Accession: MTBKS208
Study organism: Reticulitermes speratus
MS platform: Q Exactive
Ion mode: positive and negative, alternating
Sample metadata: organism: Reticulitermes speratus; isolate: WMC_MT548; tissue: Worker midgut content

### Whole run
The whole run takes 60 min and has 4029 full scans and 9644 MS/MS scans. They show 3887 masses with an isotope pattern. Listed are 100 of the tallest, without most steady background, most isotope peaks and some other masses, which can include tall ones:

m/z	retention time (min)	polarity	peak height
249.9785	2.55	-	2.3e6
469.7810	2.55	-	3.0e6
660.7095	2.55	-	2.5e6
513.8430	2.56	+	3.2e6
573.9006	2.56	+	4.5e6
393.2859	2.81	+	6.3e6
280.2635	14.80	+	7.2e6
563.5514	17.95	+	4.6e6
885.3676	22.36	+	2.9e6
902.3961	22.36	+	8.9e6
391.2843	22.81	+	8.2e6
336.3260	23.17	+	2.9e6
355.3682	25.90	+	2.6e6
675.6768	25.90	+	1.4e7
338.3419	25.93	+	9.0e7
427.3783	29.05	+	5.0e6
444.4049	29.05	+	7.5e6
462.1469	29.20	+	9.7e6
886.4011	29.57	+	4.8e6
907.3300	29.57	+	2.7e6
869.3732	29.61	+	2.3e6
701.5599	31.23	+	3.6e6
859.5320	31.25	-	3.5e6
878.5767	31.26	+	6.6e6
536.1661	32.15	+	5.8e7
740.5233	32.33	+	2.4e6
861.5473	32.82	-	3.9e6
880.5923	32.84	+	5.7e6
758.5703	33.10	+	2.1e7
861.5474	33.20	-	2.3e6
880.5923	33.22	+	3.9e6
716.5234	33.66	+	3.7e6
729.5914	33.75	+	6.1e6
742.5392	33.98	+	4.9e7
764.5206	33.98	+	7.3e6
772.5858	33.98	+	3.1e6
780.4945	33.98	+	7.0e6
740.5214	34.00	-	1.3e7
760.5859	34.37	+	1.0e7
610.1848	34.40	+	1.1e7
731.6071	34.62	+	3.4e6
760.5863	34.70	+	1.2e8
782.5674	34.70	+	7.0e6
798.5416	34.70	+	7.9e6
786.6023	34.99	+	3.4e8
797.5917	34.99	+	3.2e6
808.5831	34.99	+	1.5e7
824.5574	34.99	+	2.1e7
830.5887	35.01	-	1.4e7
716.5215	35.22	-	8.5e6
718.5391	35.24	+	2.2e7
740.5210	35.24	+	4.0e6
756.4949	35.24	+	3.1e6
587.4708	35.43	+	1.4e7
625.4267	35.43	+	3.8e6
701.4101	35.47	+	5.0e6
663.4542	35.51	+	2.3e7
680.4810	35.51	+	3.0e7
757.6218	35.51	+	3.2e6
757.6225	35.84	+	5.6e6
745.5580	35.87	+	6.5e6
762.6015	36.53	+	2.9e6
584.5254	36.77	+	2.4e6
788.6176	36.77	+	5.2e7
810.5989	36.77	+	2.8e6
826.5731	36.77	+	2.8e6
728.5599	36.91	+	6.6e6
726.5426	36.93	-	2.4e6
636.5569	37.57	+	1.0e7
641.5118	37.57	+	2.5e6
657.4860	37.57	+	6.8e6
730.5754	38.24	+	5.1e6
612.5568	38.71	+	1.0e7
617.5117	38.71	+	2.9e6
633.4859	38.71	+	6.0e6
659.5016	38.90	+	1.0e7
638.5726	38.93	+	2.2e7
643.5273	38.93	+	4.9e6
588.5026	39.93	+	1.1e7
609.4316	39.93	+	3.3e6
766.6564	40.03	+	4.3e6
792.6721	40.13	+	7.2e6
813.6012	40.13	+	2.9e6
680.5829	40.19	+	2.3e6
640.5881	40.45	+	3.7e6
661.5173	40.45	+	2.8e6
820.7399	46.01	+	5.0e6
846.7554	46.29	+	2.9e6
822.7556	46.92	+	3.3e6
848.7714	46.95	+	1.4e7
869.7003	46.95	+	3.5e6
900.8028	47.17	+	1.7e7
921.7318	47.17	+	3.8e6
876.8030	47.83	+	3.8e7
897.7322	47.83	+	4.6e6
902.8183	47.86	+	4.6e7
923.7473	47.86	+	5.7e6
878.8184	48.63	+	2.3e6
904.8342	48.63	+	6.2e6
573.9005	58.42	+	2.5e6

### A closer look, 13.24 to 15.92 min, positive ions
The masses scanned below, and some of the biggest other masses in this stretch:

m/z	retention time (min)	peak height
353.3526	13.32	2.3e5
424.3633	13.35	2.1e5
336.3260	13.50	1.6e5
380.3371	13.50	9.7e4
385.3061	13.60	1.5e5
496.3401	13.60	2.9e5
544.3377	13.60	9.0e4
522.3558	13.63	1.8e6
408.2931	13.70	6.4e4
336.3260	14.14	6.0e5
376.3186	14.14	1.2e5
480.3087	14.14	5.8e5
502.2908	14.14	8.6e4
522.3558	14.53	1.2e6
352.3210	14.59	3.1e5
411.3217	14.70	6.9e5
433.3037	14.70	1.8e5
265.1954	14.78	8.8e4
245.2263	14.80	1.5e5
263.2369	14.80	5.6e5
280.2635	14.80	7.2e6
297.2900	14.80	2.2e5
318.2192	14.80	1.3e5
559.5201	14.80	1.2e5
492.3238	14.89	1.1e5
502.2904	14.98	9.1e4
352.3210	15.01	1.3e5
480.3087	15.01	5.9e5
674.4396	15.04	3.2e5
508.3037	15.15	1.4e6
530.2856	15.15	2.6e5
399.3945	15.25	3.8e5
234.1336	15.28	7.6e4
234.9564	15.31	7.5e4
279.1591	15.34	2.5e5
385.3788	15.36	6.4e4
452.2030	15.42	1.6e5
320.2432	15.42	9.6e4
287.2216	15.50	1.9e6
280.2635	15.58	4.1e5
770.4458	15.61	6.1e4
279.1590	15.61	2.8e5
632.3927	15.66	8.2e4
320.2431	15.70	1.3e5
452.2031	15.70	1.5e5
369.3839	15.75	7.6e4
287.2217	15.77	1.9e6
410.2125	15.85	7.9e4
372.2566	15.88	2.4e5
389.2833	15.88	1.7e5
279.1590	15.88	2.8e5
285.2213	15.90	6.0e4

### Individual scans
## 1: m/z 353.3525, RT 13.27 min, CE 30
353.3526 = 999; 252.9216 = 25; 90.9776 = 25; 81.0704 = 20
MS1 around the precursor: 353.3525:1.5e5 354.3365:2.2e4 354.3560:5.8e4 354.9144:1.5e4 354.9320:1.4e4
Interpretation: Best ion formula, uncertain: C22H45N2O+. Another ion of the same compound would help confirm this.

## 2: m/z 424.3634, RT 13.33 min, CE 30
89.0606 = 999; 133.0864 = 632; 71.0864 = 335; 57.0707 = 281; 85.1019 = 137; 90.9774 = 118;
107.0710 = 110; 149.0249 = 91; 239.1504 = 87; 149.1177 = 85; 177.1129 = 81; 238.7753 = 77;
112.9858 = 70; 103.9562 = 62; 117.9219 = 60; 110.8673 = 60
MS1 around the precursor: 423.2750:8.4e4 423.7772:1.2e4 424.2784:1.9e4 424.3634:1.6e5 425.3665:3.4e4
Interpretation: [M+NH4]+ of C22H46O6; a weak lead is Laureth-5, CCCCCCCCCCCCOCCOCCOCCOCCOCCO or something close to it. Confidence 0.66. Likely class: Organooxygen compounds.
Annotated peaks: 57.0707: C4H9+ | 71.0864: C5H11+ | 85.1019: C6H13+ | 107.0710: C4H11O3+ | 149.1177: C7H17O3+ | 239.1504: C10H23O6+

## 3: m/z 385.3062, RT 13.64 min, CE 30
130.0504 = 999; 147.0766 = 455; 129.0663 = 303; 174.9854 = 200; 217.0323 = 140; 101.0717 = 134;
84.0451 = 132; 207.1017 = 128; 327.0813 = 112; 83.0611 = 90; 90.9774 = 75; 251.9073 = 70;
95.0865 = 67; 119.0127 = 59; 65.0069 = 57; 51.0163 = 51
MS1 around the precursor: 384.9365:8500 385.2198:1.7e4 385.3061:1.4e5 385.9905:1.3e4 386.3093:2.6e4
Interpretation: [M+H]+ of C21H40N2O4; a weak lead is Gln-C16:0, CCCCCCCCCCCCCCCC(=O)NC(CCC(N)=O)C(=O)O or something close to it. Confidence 0.57. Likely class: Carboxylic acids and derivatives.
Annotated peaks: 83.0611: C4H7N2+ | 84.0451: C4H6NO+ | 95.0865: C7H11+ | 101.0717: C4H9N2O+ | 129.0663: C5H9N2O2+ | 130.0504: C5H8NO3+ | 147.0766: C5H11N2O3+ | 207.1017: C12H15O3+

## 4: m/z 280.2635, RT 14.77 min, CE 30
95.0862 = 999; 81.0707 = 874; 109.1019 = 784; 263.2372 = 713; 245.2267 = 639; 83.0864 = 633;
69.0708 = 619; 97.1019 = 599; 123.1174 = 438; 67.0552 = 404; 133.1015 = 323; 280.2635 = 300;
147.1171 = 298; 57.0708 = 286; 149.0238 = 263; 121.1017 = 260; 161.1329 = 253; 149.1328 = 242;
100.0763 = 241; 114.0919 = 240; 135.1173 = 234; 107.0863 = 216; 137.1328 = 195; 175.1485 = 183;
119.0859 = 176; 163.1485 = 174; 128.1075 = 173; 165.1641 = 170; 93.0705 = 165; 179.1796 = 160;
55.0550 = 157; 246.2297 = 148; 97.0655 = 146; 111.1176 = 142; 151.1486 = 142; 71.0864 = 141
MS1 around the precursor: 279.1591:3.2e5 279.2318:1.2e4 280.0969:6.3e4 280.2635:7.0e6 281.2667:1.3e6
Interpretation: Tentatively the lipid FA 18:2 amide (C18H33NO, [M+H]+). Confidence 0.66.
Annotated peaks: 55.0550: C4H7+ | 57.0708: C4H9+ | 67.0552: C5H7+ | 69.0708: C5H9+ | 71.0864: C5H11+ | 81.0707: C6H9+ | 83.0864: C6H11+ | 93.0705: C7H9+ | 95.0862: C7H11+ | 97.0655: C6H9O+ | 97.1019: C7H13+ | 100.0763: C5H10NO+ | 107.0863: C8H11+ | 109.1019: C8H13+ | 111.1176: C8H15+ | 114.0919: C6H12NO+ | 119.0859: C9H11+ | 121.1017: C9H13+ | 123.1174: C9H15+ | 128.1075: C7H14NO+ | 133.1015: C10H13+ | 135.1173: C10H15+ | 137.1328: C10H17+ | 147.1171: C11H15+ | 149.1328: C11H17+ | 151.1486: C11H19+ | 163.1485: C12H19+ | 165.1641: C12H21+ | 179.1796: C13H23+ | 245.2267: C18H29+ (loss of H2O + NH3) | 263.2372: C18H31O+ (loss of NH3) | 280.2635: C18H34NO+ precursor

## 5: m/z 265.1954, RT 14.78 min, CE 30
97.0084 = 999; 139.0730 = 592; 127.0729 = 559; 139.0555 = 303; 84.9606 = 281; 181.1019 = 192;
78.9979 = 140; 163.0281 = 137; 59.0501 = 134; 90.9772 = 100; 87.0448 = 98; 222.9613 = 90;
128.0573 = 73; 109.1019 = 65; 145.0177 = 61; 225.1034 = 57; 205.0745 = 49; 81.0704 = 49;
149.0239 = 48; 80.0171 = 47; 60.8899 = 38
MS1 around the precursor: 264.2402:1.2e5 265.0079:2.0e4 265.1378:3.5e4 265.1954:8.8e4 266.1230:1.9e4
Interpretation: No formula scored well. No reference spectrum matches.

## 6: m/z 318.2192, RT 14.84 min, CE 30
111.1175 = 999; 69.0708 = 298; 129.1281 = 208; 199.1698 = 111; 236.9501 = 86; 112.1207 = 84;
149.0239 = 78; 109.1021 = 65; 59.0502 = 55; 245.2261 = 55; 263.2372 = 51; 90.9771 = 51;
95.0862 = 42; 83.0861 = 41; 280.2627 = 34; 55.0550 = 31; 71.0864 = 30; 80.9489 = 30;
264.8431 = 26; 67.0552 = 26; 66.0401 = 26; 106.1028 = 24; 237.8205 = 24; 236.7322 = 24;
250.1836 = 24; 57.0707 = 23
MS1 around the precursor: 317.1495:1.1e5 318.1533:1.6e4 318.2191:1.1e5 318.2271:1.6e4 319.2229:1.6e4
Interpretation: Appears at about the same time as scan 4, and together they fit one molecule, C18H33NO, as [M+H]+ there and [M+K]+ here. Tentatively the lipid FA 18:2 amide (C18H33NO, [M+K]+). Another ion of the same compound would help confirm this. Confidence 0.61.
Annotated peaks: 59.0502: C3H7O+ | 69.0708: C5H9+ | 83.0861: C6H11+ | 95.0862: C7H11+ | 109.1021: C8H13+ | 111.1175: C8H15+ | 129.1281: C8H17O+ | 245.2261: C18H29+ | 263.2372: C18H31O+ (loss of H2KN)

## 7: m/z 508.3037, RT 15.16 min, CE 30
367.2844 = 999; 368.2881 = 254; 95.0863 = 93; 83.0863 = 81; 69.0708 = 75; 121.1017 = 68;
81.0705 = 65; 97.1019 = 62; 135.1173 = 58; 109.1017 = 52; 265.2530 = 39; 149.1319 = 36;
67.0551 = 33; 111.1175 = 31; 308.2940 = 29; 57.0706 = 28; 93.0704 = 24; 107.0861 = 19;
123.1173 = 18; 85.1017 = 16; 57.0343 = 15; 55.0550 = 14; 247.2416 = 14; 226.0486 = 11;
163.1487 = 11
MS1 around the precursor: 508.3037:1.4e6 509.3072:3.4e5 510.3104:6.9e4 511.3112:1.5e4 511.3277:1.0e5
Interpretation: Ion formula C24H47NO8P+; adduct and structure open. Confidence 1.00. Likely class: Glycerophospholipids.
Annotated peaks: 69.0708: C5H9+ | 81.0705: C6H9+ | 83.0863: C6H11+ | 95.0863: C7H11+ | 97.1019: C7H13+ | 109.1017: C8H13+ | 121.1017: C9H13+ | 135.1173: C10H15+ | 367.2844: C22H39O4+

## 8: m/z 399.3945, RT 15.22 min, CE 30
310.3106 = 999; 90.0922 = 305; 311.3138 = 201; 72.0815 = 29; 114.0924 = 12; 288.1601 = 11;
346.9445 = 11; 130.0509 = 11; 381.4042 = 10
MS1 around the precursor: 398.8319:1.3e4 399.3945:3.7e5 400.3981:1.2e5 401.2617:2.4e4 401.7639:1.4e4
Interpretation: Likely formula C24H51N2O2 ([M]+, ion C24H51N2O2+). Confidence 0.79. Likely class: Fatty Acyls.
Possible structures (probability): 2-hydroxyethyl-dimethyl-[2-(octadecanoylamino)ethyl]azanium, CCCCCCCCCCCCCCCCCC(=O)NCC[N+](C)(C)CCO as [M]+ (0.12) | CCCCCCCCCCCCCCCCC(=O)NCCC[N+](C)(C)CCO as [M]+ (0.11) | N-[2-[ethyl(2-hydroxyethyl)amino]ethyl]octadecanamide, CCCCCCCCCCCCCCCCCC(=O)NCCN(CC)CCO as [M+H]+ (0.03) | something else (0.74)
Annotated peaks: 90.0922: C4H12NO+ | 310.3106: C20H40NO+ (loss of C4H11NO)

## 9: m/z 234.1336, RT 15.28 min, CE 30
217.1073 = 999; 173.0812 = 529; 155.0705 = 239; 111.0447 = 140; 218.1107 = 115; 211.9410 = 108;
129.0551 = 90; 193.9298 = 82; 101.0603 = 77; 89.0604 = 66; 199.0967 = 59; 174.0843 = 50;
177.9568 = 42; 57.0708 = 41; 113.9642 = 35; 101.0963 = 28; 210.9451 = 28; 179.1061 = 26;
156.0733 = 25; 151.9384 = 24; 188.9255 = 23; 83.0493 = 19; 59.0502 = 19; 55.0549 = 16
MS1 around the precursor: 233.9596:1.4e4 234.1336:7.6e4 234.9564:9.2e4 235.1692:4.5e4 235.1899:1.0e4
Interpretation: Ion formula C10H20NO5+; adduct and structure open. Confidence 1.00.
Annotated peaks: 57.0708: C4H9+ | 89.0604: C4H9O2+ | 101.0603: C5H9O2+ | 111.0447: C6H7O2+ | 129.0551: C6H9O3+ | 155.0705: C8H11O3+ | 173.0812: C8H13O4+ (loss of C2H7NO) | 199.0967: C10H15O4+ (loss of H2O + NH3) | 217.1073: C10H17O5+ (loss of NH3)

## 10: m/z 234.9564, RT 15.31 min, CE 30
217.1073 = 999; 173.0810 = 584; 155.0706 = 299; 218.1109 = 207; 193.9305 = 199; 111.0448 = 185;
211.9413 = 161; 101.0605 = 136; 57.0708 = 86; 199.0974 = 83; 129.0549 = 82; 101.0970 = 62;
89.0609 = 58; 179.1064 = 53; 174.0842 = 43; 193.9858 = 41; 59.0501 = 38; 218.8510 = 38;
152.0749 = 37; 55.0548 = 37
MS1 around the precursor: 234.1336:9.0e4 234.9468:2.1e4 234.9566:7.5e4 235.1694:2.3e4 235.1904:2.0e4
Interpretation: No formula scored well. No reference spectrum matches.

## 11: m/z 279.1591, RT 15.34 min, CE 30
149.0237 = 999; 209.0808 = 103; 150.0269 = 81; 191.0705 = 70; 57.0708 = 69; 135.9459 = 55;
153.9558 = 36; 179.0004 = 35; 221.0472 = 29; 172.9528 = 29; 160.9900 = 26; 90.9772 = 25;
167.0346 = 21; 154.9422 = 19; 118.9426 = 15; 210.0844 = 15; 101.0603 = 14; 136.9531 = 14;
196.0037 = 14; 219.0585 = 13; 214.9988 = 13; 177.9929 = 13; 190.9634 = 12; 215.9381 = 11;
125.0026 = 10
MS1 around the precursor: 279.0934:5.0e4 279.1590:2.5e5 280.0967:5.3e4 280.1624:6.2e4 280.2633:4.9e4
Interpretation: Likely formula C16H22O4 ([M+H]+, ion C16H23O4+). Confidence 0.99. Likely class: Benzene and substituted derivatives.
Annotated peaks: 57.0708: C4H9+ | 149.0237: C8H5O3+ | 191.0705: C11H11O3+ (loss of C5H12O) | 209.0808: C11H13O4+ (loss of C5H10)

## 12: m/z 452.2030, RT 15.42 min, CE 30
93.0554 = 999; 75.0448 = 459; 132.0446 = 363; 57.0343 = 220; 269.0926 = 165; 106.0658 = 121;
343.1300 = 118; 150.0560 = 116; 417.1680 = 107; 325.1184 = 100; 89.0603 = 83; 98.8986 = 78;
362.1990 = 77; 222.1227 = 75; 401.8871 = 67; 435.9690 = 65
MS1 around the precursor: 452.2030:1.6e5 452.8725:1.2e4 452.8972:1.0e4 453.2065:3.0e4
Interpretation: Likely formula C21H26N2O8 ([M+NH4]+, ion C21H30N3O8+). Confidence 0.94.
Possible structures for C21H26N2O8 [M+NH4]+ (probability): O=C(Nc1ccc(Cc2ccc(NC(=O)OCC(O)CO)cc2)cc1)OCC(O)CO (in silico) (0.21) | O=C(Nc1ccc(Cc2ccc(NC(=O)OC(CO)CO)cc2)cc1)OC(CO)CO (0.06) | something else (0.73)
Annotated peaks: 57.0343: C3H5O+ | 75.0448: C3H7O2+ | 89.0603: C4H9O2+ | 93.0554: C3H9O3+ | 106.0658: C7H8N+ | 132.0446: C8H6NO+ | 150.0560: C8H8NO2+ | 325.1184: C18H17N2O4+ | 343.1300: C18H19N2O5+

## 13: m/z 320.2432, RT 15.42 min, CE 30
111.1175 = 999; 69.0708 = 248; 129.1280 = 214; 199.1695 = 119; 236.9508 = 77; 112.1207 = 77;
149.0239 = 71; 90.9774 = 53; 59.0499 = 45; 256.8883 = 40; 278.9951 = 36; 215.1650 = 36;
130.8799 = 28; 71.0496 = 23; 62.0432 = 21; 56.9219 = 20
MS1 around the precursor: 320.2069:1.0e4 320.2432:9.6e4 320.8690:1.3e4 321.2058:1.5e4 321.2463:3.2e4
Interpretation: Likely formula C16H30O5 ([M+NH4]+, ion C16H34NO5+). Confidence 0.95.
Annotated peaks: 59.0499: C3H7O+ | 69.0708: C5H9+ | 111.1175: C8H15+ | 129.1280: C8H17O+ | 199.1695: C12H23O2+

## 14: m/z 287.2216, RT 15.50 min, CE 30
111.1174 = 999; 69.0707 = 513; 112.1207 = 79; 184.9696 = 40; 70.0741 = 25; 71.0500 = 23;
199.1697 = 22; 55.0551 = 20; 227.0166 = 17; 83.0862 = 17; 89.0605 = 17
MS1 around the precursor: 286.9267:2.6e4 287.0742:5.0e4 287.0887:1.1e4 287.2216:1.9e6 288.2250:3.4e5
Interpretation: C16H30O4, seen as [M+H]+. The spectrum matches 2,2,4-Trimethyl-1,3-pentadienol diisobutyrate, CC(C)C(=O)OCC(C)(C)C(OC(=O)C(C)C)C(C)C (MSI level 2). Belongs to Organic acids and derivatives / Carboxylic acids and derivatives.
Annotated peaks: 55.0551: C4H7+ | 69.0707: C5H9+ | 71.0500: C4H7O+ from *C(=O)C(C)C | 111.1174: C8H15+

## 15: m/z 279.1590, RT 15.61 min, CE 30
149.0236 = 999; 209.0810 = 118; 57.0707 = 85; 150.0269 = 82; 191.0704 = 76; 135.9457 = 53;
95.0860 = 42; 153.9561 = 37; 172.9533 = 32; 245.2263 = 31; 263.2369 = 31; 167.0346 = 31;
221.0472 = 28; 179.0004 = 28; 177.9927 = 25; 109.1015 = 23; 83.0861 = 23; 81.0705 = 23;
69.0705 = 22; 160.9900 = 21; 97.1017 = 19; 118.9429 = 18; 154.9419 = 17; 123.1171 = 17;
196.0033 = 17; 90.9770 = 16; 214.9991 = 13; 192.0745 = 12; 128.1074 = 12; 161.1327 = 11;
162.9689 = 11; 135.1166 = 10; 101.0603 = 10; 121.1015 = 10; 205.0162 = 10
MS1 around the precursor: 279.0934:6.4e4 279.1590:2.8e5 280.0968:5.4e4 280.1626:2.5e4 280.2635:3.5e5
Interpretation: Likely formula C16H22O4 ([M+H]+, ion C16H23O4+). Confidence 0.93. Likely class: Benzene and substituted derivatives.
Possible structures for C16H22O4 [M+H]+ (probability): 2-O-pentan-2-yl 1-O-propyl benzene-1,2-dicarboxylate, CCCOC(=O)c1ccccc1C(=O)OC(C)CCC (0.05) | Dibutyl phthalate, CCCCOC(=O)c1ccccc1C(=O)OCCCC (0.04) | Diisobutyl phthalate, CC(C)COC(=O)c1ccccc1C(=O)OCC(C)C (0.03) | something else (0.88)
Annotated peaks: 57.0707: C4H9+ | 95.0860: C7H11+ | 149.0236: C8H5O3+ | 191.0704: C11H11O3+ (loss of C5H12O) | 209.0810: C11H13O4+ (loss of C5H10)

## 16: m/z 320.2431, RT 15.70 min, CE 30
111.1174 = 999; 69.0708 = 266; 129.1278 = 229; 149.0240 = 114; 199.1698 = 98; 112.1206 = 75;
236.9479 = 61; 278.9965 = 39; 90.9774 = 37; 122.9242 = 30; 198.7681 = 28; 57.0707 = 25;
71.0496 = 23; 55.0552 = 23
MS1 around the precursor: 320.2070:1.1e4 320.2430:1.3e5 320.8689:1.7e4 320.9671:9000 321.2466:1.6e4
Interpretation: Likely formula C16H30O5 ([M+NH4]+, ion C16H34NO5+). Confidence 0.95.
Annotated peaks: 69.0708: C5H9+ | 111.1174: C8H15+ | 129.1278: C8H17O+ | 199.1698: C12H23O2+

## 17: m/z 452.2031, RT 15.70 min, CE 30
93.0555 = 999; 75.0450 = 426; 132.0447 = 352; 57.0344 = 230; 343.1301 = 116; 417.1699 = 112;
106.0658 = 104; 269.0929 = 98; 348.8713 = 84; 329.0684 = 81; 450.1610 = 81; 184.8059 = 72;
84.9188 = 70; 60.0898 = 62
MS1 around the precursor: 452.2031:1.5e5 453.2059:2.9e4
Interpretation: Likely formula C21H26N2O8 ([M+NH4]+, ion C21H30N3O8+). Confidence 0.93. Likely class: Benzene and substituted derivatives.
Possible structures for C21H26N2O8 [M+NH4]+ (probability): O=C(Nc1ccc(Cc2ccc(NC(=O)OCC(O)CO)cc2)cc1)OCC(O)CO (in silico) (0.21) | O=C(Nc1ccc(Cc2ccc(NC(=O)OC(CO)CO)cc2)cc1)OC(CO)CO (0.06) | something else (0.73)
Annotated peaks: 57.0344: C3H5O+ | 75.0450: C3H7O2+ | 93.0555: C3H9O3+ | 106.0658: C7H8N+ | 132.0447: C8H6NO+ | 343.1301: C18H19N2O5+

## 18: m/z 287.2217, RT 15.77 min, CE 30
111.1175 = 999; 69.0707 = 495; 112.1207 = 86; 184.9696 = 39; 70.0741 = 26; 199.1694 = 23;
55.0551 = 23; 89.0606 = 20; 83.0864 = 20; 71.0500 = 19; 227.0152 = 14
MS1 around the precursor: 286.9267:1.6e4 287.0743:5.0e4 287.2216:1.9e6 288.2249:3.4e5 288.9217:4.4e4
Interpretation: 2,2,4-Trimethyl-1,3-pentadienol diisobutyrate, C16H30O4, [M+H]+, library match (level 2). SMILES C(C)(C)C(OC(=O)C(C)C)C(C)(C)COC(=O)C(C)C.
Annotated peaks: 55.0551: C4H7+ | 69.0707: C5H9+ | 71.0500: C4H7O+ from *C(=O)C(C)C | 111.1175: C8H15+

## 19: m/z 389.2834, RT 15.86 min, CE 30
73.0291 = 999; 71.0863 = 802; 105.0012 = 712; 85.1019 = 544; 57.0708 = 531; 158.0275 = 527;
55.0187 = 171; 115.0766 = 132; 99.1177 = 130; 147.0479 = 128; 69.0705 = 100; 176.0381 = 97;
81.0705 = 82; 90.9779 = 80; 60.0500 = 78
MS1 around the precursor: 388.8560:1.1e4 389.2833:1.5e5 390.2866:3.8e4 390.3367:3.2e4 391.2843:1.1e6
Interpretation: No formula scored well. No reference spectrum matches.

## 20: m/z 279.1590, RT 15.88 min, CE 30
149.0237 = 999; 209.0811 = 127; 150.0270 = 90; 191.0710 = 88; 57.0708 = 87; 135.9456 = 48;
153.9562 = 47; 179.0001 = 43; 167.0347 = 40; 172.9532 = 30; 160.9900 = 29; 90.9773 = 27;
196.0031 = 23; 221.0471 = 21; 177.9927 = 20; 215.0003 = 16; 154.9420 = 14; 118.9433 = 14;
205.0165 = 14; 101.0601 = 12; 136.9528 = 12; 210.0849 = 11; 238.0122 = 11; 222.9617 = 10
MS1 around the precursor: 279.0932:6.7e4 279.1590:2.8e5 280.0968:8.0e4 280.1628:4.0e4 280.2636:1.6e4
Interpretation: Likely formula C16H22O4 ([M+H]+, ion C16H23O4+). Confidence 1.00. Likely class: Benzene and substituted derivatives.
Annotated peaks: 57.0708: C4H9+ | 149.0237: C8H5O3+ | 167.0347: C8H7O4+ | 191.0710: C11H11O3+ (loss of C5H12O) | 209.0811: C11H13O4+ (loss of C5H10)

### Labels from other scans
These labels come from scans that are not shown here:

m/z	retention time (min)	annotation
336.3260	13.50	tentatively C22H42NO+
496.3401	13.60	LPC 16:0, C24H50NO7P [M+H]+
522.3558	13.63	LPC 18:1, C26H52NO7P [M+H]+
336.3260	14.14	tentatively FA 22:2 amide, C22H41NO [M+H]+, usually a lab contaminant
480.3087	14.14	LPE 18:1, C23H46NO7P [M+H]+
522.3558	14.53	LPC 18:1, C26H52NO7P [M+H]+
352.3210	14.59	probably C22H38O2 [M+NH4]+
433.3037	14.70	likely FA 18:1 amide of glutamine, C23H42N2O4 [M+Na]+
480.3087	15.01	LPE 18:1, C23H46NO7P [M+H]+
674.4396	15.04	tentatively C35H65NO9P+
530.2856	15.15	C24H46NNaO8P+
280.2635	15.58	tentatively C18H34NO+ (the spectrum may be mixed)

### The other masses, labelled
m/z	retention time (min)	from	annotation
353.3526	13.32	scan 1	tentatively C22H45N2O+
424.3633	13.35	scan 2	tentatively Laureth-5 or an isomer, C22H46O6 [M+NH4]+, usually a lab contaminant
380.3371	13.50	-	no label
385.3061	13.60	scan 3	tentatively Gln-C16:0 or an isomer, C21H40N2O4 [M+H]+
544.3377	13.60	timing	probably [M+Na]+ of the molecule that gives 522.3558 (LPC 18:1)
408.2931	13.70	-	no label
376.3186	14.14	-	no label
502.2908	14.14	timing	probably [M+Na]+ of the molecule that gives 480.3087 (LPE 18:1)
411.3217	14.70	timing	probably [M+H]+ of the molecule that gives 433.3037 (likely FA 18:1 amide of glutamine)
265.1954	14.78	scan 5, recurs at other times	no label (perhaps background, or a peak's tail)
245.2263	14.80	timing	probably an in-source fragment of the molecule that gives 280.2635 (tentatively FA 18:2 amide)
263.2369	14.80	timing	probably [M+H-NH3]+ of the molecule that gives 280.2635 (tentatively FA 18:2 amide)
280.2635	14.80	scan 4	tentatively FA 18:2 amide, C18H33NO [M+H]+
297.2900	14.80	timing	probably [M+NH4]+ of the molecule that gives 280.2635 (tentatively FA 18:2 amide)
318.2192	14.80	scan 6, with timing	probably [M+K]+ of the molecule that gives 280.2635 (tentatively FA 18:2 amide)
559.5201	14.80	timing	probably [2M+H]+ of the molecule that gives 280.2635 (tentatively FA 18:2 amide)
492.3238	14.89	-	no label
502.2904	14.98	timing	probably [M+Na]+ of the molecule that gives 480.3087 (LPE 18:1)
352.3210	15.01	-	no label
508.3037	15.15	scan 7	C24H47NO8P+
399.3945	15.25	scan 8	probably C24H51N2O2 [M]+
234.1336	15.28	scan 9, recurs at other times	C10H20NO5+ (perhaps background, or a peak's tail)
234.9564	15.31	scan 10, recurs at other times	no label (perhaps background, or a peak's tail)
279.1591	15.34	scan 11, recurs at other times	probably C16H22O4 [M+H]+ (perhaps background, or a peak's tail)
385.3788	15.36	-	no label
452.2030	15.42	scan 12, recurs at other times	probably C21H26N2O8 [M+NH4]+ (perhaps background, or a peak's tail)
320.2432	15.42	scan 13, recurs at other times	probably C16H30O5 [M+NH4]+ (perhaps background, or a peak's tail)
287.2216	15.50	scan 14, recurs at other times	putatively 2,2,4-Trimethyl-1,3-pentadienol diisobutyrate, C16H30O4 [M+H]+, usually a lab contaminant (perhaps background, or a peak's tail)
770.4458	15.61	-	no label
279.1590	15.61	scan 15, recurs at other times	probably C16H22O4 [M+H]+ (perhaps background, or a peak's tail)
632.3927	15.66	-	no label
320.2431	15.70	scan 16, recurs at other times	probably C16H30O5 [M+NH4]+ (perhaps background, or a peak's tail)
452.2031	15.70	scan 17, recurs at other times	probably C21H26N2O8 [M+NH4]+ (perhaps background, or a peak's tail)
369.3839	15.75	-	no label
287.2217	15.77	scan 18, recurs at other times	putatively 2,2,4-Trimethyl-1,3-pentadienol diisobutyrate, C16H30O4 [M+H]+, usually a lab contaminant (perhaps background, or a peak's tail)
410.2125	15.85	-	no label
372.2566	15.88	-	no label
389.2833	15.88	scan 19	no label
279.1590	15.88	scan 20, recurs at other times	probably C16H22O4 [M+H]+ (perhaps background, or a peak's tail)
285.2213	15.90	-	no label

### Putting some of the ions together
- At 13.63 min, 2 masses probably come from one molecule, LPC 18:1 (C26H52NO7P): 522.3558 [M+H]+ and 544.3377 [M+Na]+.
- At 14.14 min, 2 masses probably come from one molecule, LPE 18:1 (C23H46NO7P): 480.3087 [M+H]+ and 502.2908 [M+Na]+.
- At 14.70 min, 2 masses probably come from one molecule, likely FA 18:1 amide of glutamine (C23H42N2O4): 433.3037 [M+Na]+ and 411.3217 [M+H]+.
- At 14.80 min, 6 masses probably come from one molecule, tentatively FA 18:2 amide (C18H33NO): 280.2635 [M+H]+, 297.2900 [M+NH4]+, 318.2192 [M+K]+, 559.5201 [2M+H]+, 263.2369 [M+H-NH3]+ and 245.2263 fragment.
- At 15.01 min, 2 masses probably come from one molecule, LPE 18:1 (C23H46NO7P): 480.3087 [M+H]+ and 502.2904 [M+Na]+.